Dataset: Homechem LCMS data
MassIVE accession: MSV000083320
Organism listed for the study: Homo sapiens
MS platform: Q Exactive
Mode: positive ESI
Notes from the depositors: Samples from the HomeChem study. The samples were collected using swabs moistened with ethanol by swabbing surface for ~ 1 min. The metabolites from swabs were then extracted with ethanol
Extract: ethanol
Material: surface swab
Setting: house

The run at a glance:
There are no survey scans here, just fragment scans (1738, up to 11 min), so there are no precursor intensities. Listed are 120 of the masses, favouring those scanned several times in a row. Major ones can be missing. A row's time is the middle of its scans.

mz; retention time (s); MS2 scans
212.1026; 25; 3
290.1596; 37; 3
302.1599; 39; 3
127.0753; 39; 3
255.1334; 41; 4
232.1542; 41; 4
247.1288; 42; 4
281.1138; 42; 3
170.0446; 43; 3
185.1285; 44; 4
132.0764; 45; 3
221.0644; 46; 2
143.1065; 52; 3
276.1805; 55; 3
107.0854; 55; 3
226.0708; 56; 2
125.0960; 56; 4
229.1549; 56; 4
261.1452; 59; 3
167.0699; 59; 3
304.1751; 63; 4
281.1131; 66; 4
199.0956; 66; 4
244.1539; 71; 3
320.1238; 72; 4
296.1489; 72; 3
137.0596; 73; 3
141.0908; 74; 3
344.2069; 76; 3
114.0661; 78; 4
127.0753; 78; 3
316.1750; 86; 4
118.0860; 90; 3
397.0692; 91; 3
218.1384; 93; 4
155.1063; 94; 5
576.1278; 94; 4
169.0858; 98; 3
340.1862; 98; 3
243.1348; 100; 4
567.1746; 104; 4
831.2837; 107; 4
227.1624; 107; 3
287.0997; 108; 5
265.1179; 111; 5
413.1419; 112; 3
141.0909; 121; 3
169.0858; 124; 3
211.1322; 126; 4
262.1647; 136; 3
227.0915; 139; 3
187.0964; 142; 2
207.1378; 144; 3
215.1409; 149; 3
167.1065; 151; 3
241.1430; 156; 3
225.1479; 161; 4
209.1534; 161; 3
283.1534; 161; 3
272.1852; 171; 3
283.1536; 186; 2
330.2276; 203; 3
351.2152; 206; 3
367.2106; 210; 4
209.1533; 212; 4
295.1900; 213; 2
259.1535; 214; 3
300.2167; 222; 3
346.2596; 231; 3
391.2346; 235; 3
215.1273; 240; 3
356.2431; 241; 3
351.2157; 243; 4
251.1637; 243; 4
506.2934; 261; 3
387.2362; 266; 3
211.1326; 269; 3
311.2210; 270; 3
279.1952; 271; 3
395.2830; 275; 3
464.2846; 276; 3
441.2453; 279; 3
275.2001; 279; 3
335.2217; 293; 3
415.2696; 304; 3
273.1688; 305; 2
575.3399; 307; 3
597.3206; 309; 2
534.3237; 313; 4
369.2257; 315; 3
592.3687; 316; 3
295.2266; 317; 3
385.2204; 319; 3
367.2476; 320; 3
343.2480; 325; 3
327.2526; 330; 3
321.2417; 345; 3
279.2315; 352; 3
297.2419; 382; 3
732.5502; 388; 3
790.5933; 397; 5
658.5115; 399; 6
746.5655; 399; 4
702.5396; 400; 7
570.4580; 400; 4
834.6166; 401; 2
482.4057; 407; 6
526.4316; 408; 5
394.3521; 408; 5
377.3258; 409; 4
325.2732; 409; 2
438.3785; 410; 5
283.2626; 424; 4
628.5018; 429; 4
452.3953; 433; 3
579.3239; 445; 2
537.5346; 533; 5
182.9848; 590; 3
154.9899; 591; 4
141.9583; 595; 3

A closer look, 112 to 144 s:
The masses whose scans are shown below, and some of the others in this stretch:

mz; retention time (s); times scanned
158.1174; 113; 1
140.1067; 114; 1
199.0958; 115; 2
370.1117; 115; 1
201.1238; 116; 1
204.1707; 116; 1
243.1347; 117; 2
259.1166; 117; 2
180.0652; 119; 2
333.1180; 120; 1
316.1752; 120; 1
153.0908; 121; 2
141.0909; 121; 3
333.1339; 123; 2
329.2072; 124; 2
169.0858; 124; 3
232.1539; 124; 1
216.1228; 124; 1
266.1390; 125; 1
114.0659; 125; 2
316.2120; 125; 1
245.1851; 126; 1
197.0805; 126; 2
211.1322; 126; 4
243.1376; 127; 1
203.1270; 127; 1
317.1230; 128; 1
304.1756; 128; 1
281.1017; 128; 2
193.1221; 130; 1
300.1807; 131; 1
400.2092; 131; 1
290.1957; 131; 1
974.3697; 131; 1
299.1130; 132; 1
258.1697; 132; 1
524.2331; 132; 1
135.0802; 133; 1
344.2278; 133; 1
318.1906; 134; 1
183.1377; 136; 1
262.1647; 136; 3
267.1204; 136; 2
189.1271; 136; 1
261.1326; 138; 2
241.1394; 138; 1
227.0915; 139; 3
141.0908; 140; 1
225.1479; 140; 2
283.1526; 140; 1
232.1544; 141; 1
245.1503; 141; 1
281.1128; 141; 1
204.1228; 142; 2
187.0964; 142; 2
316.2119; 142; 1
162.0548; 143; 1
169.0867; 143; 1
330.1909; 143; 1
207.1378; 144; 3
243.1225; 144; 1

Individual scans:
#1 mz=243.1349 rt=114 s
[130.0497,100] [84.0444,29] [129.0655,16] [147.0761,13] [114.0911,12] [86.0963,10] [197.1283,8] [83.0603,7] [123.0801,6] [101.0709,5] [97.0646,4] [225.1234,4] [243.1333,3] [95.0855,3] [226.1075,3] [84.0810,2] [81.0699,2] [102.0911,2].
Likely formula C11H18N2O4 ([M+H]+, ion C11H19N2O4+). Estimated probability 0.73. Likely class: Carboxylic acids and derivatives.
Peaks:
243.1333 precursor
197.1283 C10H17N2O2+ (loss of CH2O2)
147.0761 C5H11N2O3+ (loss of C6H8O)
130.0497 C5H8NO3+
129.0655 C5H9N2O2+
123.0801 C8H11O+
114.0911 C6H12NO+
101.0709 C4H9N2O+
86.0963 C5H12N+
84.0444 C4H6NO+
83.0603 C4H7N2+

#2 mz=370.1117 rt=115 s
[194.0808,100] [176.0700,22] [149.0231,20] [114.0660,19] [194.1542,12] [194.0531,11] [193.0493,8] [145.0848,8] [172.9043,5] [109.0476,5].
Losses from the precursor: C6H8O6 to 194.0808. Small ions: 114.0660 C4H8N3O+. Candidate ion formulas, none certain: C15H17N5NaO5+ 0.08. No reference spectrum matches.

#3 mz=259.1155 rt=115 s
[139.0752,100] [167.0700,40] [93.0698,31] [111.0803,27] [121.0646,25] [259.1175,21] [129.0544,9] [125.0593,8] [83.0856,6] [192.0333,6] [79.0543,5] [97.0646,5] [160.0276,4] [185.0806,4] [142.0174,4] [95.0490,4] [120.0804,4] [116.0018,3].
Likely formula C12H18O6 ([M+H]+, ion C12H19O6+). Estimated probability 0.72.
Peaks:
259.1175 precursor
185.0806 C9H13O4+ (loss of C3H6O2)
167.0700 C9H11O3+ (loss of C3H8O3)
139.0752 C8H11O2+
129.0544 C6H9O3+
125.0593 C7H9O2+
121.0646 C8H9O+
111.0803 C7H11O+
97.0646 C6H9O+
93.0698 C7H9+
83.0856 C6H11+
79.0543 C6H7+

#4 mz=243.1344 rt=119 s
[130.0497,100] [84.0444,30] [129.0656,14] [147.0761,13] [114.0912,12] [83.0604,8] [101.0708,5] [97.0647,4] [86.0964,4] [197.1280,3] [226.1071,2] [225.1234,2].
Likely formula C11H18N2O4 ([M+H]+, ion C11H19N2O4+). Estimated probability 0.74. Likely class: Carboxylic acids and derivatives.
Peaks:
147.0761 C5H11N2O3+ (loss of C6H8O)
130.0497 C5H8NO3+
129.0656 C5H9N2O2+
114.0912 C6H12NO+
101.0708 C4H9N2O+
84.0444 C4H6NO+
83.0604 C4H7N2+

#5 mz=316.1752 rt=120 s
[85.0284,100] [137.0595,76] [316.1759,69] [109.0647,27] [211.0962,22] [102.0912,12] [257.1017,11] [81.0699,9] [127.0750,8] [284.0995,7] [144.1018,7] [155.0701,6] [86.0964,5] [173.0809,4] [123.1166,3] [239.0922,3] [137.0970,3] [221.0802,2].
[M+H]+ of CAR 8:2;O2, C15H25NO6 (rule-based lipid annotation). The places of the oxygens and of any double bond are not determined.
Peaks:
316.1759 precursor
257.1017 C12H17O6+ (loss of C3H9N)
211.0962 C11H15O4+
155.0701 C8H11O3+
144.1018 C7H14NO2+
137.0595 C8H9O2+
127.0750 C7H11O2+
109.0647 C7H9O+
102.0912 C5H12NO+
86.0964 C5H12N+
85.0284 C4H5O2+
81.0699 C6H9+

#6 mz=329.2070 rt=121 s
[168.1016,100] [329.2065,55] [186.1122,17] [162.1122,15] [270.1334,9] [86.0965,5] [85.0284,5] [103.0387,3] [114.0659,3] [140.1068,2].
Likely formula C16H28N2O5 ([M+H]+, ion C16H29N2O5+). Estimated probability 0.82.
Peaks:
329.2065 precursor
270.1334 C13H20NO5+ (loss of C3H9N)
186.1122 C9H16NO3+
168.1016 C9H14NO2+
162.1122 C7H16NO3+
86.0965 C5H12N+
85.0284 C4H5O2+
Candidates for C16H28N2O5 [M+H]+, with the chance of each:
C[N+](C)(C)CC(CC(=O)[O-])OC(=O)CCC(=O)N1CCCCC1 (in silico), p=18%
other, p=82%

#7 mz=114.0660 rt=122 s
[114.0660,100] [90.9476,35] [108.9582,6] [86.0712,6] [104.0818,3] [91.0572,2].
Ion formula probably C4H8N3O+.

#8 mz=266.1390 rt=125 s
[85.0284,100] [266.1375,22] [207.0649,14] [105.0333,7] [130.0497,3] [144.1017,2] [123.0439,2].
Benzoyl-carnitine, C14H20NO4, [M]+, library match (level 2). SMILES C[N+](C)(C)CC(CC(=O)O)OC(=O)c1ccccc1 Regioisomers cannot be ruled out by MS2. Class: Benzene and substituted derivatives.
Peaks:
266.1375 precursor
207.0649 C11H11O4+ (loss of C3H9N)
144.1017 C7H14NO2+
123.0439 C7H7O2+
105.0333 C7H5O+ benzoyl
85.0284 C4H5O2+ acylcarnitine marker

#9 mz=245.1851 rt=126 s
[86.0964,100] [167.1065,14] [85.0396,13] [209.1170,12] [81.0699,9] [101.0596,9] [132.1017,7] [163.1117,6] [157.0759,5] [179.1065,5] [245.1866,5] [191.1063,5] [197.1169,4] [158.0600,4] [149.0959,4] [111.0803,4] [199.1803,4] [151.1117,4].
Likely formula C12H24N2O3 ([M+H]+, ion C12H25N2O3+). Estimated probability 0.96. Likely class: Carboxylic acids and derivatives.
Peaks:
245.1866 precursor
167.1065 C10H15O2+
163.1117 C11H15O+
132.1017 C6H14NO2+
101.0596 C5H9O2+
86.0964 C5H12N+
85.0396 C3H5N2O+
81.0699 C6H9+
Candidates for C12H24N2O3 [M+H]+, with the chance of each:
Leucylleucine, CC(C)CC(N)C(=O)NC(CC(C)C)C(=O)O, p=8%
H-Leu-Ile-OH, CCC(C)C(NC(=O)C(N)CC(C)C)C(=O)O, p=4%
Isoleucylisoleucine, CCC(C)C(N)C(=O)NC(C(=O)O)C(C)CC, p=3%
other, p=85%

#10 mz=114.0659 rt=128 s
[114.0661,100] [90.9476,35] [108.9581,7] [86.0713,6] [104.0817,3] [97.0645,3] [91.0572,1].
Ion formula probably C4H8N3O+.

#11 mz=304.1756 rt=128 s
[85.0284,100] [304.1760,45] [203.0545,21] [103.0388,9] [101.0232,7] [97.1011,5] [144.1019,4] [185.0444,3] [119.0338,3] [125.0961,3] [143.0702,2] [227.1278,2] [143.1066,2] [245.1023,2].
[M+H]+ of CAR 7:1;O2, C14H25NO6 (rule-based lipid annotation).
Peaks:
304.1760 precursor
203.0545 C8H11O6+
144.1019 C7H14NO2+
103.0388 C4H7O3+
101.0232 C4H5O3+
97.1011 C7H13+
85.0284 C4H5O2+

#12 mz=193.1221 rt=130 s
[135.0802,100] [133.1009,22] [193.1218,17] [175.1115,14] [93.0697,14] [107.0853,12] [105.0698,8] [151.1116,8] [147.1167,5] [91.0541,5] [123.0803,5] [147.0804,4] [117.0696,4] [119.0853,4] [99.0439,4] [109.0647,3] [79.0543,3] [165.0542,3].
Ion formula C12H17O2+; adduct and structure open. Estimated probability 1.00.
Peaks:
193.1218 precursor
175.1115 C12H15O+ (loss of H2O)
151.1116 C10H15O+ (loss of C2H2O)
147.1167 C11H15+ (loss of CH2O2)
147.0804 C10H11O+ (loss of C2H6O)
133.1009 C10H13+ (loss of C2H4O2)
123.0803 C8H11O+ (loss of C4H6O)
117.0696 C9H9+ (loss of C3H8O2)
107.0853 C8H11+ (loss of C4H6O2)
105.0698 C8H9+ (loss of C4H8O2)
93.0697 C7H9+
91.0541 C7H7+

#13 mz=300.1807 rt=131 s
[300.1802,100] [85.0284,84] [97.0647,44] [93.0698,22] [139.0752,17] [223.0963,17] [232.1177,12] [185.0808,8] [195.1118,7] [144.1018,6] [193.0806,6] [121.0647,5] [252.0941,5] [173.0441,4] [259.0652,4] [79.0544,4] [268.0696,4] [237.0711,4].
[M+H]+ of CAR 8:2;O, C15H25NO5 (rule-based lipid annotation).
Peaks:
300.1802 precursor
232.1177 C10H18NO5+ (loss of C5H8)
223.0963 C12H15O4+
185.0808 C9H13O4+
173.0441 C7H9O5+
144.1018 C7H14NO2+
139.0752 C8H11O2+
121.0647 C8H9O+
97.0647 C6H9O+
93.0698 C7H9+
85.0284 C4H5O2+
79.0544 C6H7+

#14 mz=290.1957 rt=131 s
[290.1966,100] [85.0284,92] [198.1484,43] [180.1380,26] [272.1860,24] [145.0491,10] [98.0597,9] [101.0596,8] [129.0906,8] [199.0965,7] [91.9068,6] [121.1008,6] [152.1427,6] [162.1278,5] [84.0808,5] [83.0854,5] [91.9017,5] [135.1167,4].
Lipid: CAR 7:0;O (C14H27NO5, [M+H]+). The places of the oxygens and of any double bond are not determined.
Peaks:
290.1966 precursor
272.1860 C14H26NO4+ (loss of H2O)
198.1484 C11H20NO2+ (loss of C3H8O3)
180.1380 C11H18NO+
162.1278 C11H16N+
152.1427 C10H18N+
145.0491 C6H9O4+
135.1167 C10H15+
129.0906 C7H13O2+
121.1008 C9H13+
101.0596 C5H9O2+
98.0597 C5H8NO+
85.0284 C4H5O2+
84.0808 C5H10N+
83.0854 C6H11+

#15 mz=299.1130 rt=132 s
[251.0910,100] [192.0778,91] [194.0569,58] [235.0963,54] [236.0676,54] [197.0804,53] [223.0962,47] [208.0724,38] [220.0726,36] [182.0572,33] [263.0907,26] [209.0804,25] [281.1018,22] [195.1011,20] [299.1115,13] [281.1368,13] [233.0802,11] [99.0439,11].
Ion formula C14H19O7+; adduct and structure open. Estimated probability 0.99.
Peaks:
299.1115 precursor
281.1018 C14H17O6+ (loss of H2O)
263.0907 C14H15O5+ (loss of 2 H2O)
251.0910 C13H15O5+ (loss of CH4O2)
236.0676 C12H12O5+•
235.0963 C13H15O4+ (loss of CH2O2 + H2O)
233.0802 C13H13O4+
223.0962 C12H15O4+ (loss of C2H4O3)
220.0726 C12H12O4+•
209.0804 C11H13O4+ (loss of C3H6O3)
208.0724 C11H12O4+•
197.0804 C10H13O4+
195.1011 C11H15O3+
194.0569 C10H10O4+•
192.0778 C11H12O3+•
182.0572 C9H10O4+•
99.0439 C5H7O2+

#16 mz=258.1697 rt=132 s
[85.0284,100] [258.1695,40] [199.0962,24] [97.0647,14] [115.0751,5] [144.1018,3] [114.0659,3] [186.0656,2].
acylcarnitine; CAR 6:1; C13H23NO4; [M+H]+.
Peaks:
258.1695 precursor
199.0962 C10H15O4+ (loss of C3H9N)
115.0751 C6H11O2+
97.0647 C6H9O+
85.0284 C4H5O2+

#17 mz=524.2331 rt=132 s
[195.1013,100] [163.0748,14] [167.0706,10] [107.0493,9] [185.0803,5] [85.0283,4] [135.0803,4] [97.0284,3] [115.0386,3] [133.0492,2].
Likely formula C22H34O13 ([M+NH4]+, ion C22H38NO13+). Estimated probability 0.99.
Peaks:
195.1013 C11H15O3+
185.0803 C9H13O4+
167.0706 C9H11O3+
163.0748 C10H11O2+
107.0493 C7H7O+
85.0283 C4H5O2+

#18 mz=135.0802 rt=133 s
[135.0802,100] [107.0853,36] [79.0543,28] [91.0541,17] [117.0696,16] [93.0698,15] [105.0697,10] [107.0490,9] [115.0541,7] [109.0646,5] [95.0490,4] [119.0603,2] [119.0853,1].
Ion formula C9H11O+; adduct and structure open. Estimated probability 1.00.
Peaks:
117.0696 C9H9+ (loss of H2O)
109.0646 C7H9O+ (loss of C2H2)
107.0853 C8H11+ (loss of CO)
107.0490 C7H7O+ (loss of C2H4)
105.0697 C8H9+ (loss of CH2O)
95.0490 C6H7O+ (loss of C3H4)
93.0698 C7H9+ (loss of C2H2O)
91.0541 C7H7+ (loss of C2H4O)
79.0543 C6H7+ (loss of C3H4O)

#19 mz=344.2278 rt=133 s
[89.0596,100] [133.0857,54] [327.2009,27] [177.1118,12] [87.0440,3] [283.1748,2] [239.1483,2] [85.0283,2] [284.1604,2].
[M+NH4]+ of C14H30O8: heptaethylene glycol, OCCOCCOCCOCCOCCOCCOCCO. Estimated probability 0.96. Likely class: Organooxygen compounds.
Peaks:
327.2009 C14H31O8+ (loss of NH3)
177.1118 C8H17O4+
133.0857 C6H13O3+
89.0596 C4H9O2+
Candidates for C14H30O8 [M+NH4]+, with the chance of each:
heptaethylene glycol, OCCOCCOCCOCCOCCOCCOCCO, p=96%
other, p=4%

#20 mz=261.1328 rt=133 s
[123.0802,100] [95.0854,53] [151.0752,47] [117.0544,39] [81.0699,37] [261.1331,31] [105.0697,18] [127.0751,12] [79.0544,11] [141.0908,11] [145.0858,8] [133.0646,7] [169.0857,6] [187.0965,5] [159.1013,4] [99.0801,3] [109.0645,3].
Ion formula C12H21O6+; adduct and structure open. Estimated probability 0.99.
Peaks:
261.1331 precursor
187.0965 C9H15O4+ (loss of C3H6O2)
169.0857 C9H13O3+ (loss of C3H8O3)
159.1013 C8H15O3+
151.0752 C9H11O2+
145.0858 C7H13O3+
141.0908 C8H13O2+
133.0646 C9H9O+
127.0751 C7H11O2+
123.0802 C8H11O+
117.0544 C5H9O3+
105.0697 C8H9+
95.0854 C7H11+
81.0699 C6H9+
79.0544 C6H7+

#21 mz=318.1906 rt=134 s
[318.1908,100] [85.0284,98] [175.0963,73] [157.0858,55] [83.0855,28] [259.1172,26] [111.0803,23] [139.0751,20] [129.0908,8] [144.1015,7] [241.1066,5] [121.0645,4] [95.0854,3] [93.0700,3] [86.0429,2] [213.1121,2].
Ion formula C15H28NO6+; adduct and structure open. Estimated probability 1.00. Likely class: Fatty Acyls.
Peaks:
318.1908 precursor
259.1172 C12H19O6+ (loss of C3H9N)
241.1066 C12H17O5+
175.0963 C8H15O4+
157.0858 C8H13O3+
144.1015 C7H14NO2+
139.0751 C8H11O2+
129.0908 C7H13O2+
121.0645 C8H9O+
111.0803 C7H11O+
85.0284 C4H5O2+
83.0855 C6H11+

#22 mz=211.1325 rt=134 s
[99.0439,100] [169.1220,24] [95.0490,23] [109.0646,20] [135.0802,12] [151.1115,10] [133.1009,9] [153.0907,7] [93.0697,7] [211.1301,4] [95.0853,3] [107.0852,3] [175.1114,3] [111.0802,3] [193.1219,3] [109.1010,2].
Ion formula C12H19O3+; adduct and structure open. Estimated probability 1.00.
Peaks:
211.1301 precursor
169.1220 C10H17O2+ (loss of C2H2O)
153.0907 C9H13O2+ (loss of C3H6O)
151.1115 C10H15O+ (loss of C2H4O2)
133.1009 C10H13+ (loss of C2H6O3)
109.0646 C7H9O+
99.0439 C5H7O2+
95.0490 C6H7O+
93.0697 C7H9+

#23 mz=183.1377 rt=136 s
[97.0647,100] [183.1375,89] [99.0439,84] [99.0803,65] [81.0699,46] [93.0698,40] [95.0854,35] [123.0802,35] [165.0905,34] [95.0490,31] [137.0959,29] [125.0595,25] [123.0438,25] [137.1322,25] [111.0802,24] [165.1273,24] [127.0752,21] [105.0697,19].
Ion formula C11H19O2+; adduct and structure open. Estimated probability 1.00.
Peaks:
183.1375 precursor
165.1273 C11H17O+ (loss of H2O)
137.1322 C10H17+ (loss of CH2O2)
137.0959 C9H13O+ (loss of C2H6O)
127.0752 C7H11O2+ (loss of C4H8)
125.0595 C7H9O2+ (loss of C4H10)
123.0802 C8H11O+ (loss of C3H8O)
111.0802 C7H11O+ (loss of C4H8O)
105.0697 C8H9+
99.0803 C6H11O+ (loss of C5H8O)
99.0439 C5H7O2+ (loss of C6H12)
97.0647 C6H9O+ (loss of C5H10O)
95.0854 C7H11+ (loss of C4H8O2)
95.0490 C6H7O+ (loss of C5H12O)
93.0698 C7H9+ (loss of C4H10O2)
81.0699 C6H9+

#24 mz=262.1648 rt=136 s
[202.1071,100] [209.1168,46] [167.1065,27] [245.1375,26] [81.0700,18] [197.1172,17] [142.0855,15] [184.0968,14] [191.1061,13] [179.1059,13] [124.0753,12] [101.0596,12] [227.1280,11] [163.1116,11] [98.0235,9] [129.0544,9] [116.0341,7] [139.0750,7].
Ion formula C12H24NO5+; adduct and structure open. Estimated probability 1.00.
Peaks:
245.1375 C12H21O5+ (loss of NH3)
227.1280 C12H19O4+ (loss of H2O + NH3)
209.1168 C12H17O3+ (loss of 2 H2O + NH3)
202.1071 C9H16NO4+ (loss of C3H8O)
197.1172 C11H17O3+
191.1061 C12H15O2+
184.0968 C9H14NO3+
179.1059 C11H15O2+
167.1065 C10H15O2+
163.1116 C11H15O+
139.0750 C8H11O2+
129.0544 C6H9O3+
101.0596 C5H9O2+
81.0700 C6H9+

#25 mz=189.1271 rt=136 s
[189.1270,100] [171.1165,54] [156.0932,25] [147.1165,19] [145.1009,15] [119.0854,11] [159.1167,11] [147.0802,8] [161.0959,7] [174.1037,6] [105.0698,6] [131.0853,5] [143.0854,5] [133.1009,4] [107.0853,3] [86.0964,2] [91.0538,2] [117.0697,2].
Ion formula C13H17O+; adduct and structure open. Estimated probability 1.00.
Peaks:
189.1270 precursor
174.1037 C12H14O+•
171.1165 C13H15+ (loss of H2O)
161.0959 C11H13O+ (loss of C2H4)
159.1167 C12H15+ (loss of CH2O)
156.0932 C12H12+•
147.1165 C11H15+ (loss of C2H2O)
147.0802 C10H11O+ (loss of C3H6)
145.1009 C11H13+ (loss of C2H4O)
143.0854 C11H11+ (loss of C2H6O)
133.1009 C10H13+ (loss of C3H4O)
131.0853 C10H11+ (loss of C3H6O)
119.0854 C9H11+ (loss of C4H6O)
107.0853 C8H11+ (loss of C5H6O)
105.0698 C8H9+ (loss of C5H8O)
91.0538 C7H7+ (loss of C6H10O)

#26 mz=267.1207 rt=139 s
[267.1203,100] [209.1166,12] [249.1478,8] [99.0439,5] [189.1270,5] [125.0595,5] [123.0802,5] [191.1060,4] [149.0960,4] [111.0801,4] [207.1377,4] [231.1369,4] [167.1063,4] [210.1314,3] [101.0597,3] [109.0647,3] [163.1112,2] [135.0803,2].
Likely formula C12H20O5 ([M+Na]+, ion C12H20NaO5+). Estimated probability 0.87.
Peaks:
267.1203 precursor
209.1166 C12H17O3+
191.1060 C12H15O2+
167.1063 C10H15O2+
163.1112 C11H15O+
149.0960 C10H13O+
125.0595 C7H9O2+
123.0802 C8H11O+
111.0801 C7H11O+
109.0647 C7H9O+
101.0597 C5H9O2+
99.0439 C5H7O2+

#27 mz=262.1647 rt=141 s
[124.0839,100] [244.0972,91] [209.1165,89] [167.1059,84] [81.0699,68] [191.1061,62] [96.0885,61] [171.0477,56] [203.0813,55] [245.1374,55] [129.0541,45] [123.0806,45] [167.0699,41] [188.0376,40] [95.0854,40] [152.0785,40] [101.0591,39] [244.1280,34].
Comes out with scan 26, and together they fit one molecule, C12H20O5, as [M+Na]+ there and [M+NH4]+ here. That would make the ion C12H24NO5+.
Peaks:
245.1374 C12H21O5+ (loss of NH3)
209.1165 C12H17O3+ (loss of 2 H2O + NH3)
191.1061 C12H15O2+
167.1059 C10H15O2+
167.0699 C9H11O3+
129.0541 C6H9O3+
123.0806 C8H11O+
101.0591 C5H9O2+
95.0854 C7H11+
81.0699 C6H9+

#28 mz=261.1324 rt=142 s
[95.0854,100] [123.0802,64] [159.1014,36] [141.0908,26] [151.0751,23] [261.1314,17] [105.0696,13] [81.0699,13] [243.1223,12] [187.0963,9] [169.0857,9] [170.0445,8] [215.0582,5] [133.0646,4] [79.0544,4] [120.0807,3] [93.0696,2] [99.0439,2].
Ion formula probably C12H21O6+. Estimated probability 0.63.
Peaks:
261.1314 precursor
243.1223 C12H19O5+ (loss of H2O)
187.0963 C9H15O4+ (loss of C3H6O2)
169.0857 C9H13O3+ (loss of C3H8O3)
159.1014 C8H15O3+
151.0751 C9H11O2+
141.0908 C8H13O2+
133.0646 C9H9O+
123.0802 C8H11O+
105.0696 C8H9+
95.0854 C7H11+
81.0699 C6H9+
79.0544 C6H7+

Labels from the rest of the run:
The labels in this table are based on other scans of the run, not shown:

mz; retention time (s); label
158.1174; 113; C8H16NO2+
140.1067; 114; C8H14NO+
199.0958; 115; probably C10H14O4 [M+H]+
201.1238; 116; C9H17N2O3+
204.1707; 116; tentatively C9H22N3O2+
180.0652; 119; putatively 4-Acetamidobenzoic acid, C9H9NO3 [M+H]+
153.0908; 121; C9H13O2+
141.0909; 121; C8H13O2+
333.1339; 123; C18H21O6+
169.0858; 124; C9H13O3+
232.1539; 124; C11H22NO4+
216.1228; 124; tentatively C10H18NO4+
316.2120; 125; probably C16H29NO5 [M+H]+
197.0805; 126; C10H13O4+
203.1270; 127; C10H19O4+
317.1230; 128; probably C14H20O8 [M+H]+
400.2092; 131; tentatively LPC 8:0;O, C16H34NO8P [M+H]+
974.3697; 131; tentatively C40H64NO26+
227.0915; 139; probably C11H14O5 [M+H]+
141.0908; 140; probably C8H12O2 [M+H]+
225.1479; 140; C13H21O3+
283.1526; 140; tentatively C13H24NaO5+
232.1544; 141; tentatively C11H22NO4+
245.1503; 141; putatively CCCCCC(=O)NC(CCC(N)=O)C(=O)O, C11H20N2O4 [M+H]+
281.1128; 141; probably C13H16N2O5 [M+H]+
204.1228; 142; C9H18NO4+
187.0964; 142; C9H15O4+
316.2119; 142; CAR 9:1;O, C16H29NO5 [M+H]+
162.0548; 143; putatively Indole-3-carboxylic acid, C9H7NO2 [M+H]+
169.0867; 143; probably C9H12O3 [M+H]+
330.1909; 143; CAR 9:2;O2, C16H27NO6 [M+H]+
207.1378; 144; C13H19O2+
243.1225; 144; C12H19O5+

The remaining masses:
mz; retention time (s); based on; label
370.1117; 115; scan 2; not assigned
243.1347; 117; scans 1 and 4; probably C11H18N2O4 [M+H]+
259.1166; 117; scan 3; probably C12H18O6 [M+H]+
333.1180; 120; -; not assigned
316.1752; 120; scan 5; CAR 8:2;O2, C15H25NO6 [M+H]+
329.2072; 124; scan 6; probably C16H28N2O5 [M+H]+
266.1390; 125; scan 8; putatively Benzoyl-carnitine, C14H20NO4 [M]+
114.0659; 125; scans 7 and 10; tentatively C4H8N3O+
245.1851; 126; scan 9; probably C12H24N2O3 [M+H]+
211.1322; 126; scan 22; C12H19O3+
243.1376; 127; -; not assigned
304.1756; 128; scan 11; CAR 7:1;O2, C14H25NO6 [M+H]+
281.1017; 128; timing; probably [M+H-2H2O]+ of the molecule that gives 317.1230 (C14H20O8)
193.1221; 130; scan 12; C12H17O2+
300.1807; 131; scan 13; CAR 8:2;O, C15H25NO5 [M+H]+
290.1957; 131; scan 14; CAR 7:0;O, C14H27NO5 [M+H]+
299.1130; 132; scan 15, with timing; probably [M+H-H2O]+ of the molecule that gives 317.1230 (C14H20O8)
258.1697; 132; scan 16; CAR 6:1, C13H23NO4 [M+H]+
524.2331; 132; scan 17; probably C22H34O13 [M+NH4]+
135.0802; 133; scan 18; C9H11O+
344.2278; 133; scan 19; heptaethylene glycol, C14H30O8 [M+NH4]+, usually a lab contaminant
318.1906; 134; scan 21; C15H28NO6+
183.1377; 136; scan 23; C11H19O2+
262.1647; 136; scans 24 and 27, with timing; probably [M+NH4]+ of the molecule that gives 267.1204 (C12H20O5)
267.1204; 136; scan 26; probably C12H20O5 [M+Na]+
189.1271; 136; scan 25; C13H17O+
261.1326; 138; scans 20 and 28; C12H21O6+
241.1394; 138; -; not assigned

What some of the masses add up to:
- At 128 s, 3 masses probably come from one molecule, C14H20O8: 317.1230 [M+H]+, 299.1130 [M+H-H2O]+ and 281.1017 [M+H-2H2O]+.
- At 136 s, 2 masses probably come from one molecule, C12H20O5: 267.1204 [M+Na]+ and 262.1647 [M+NH4]+.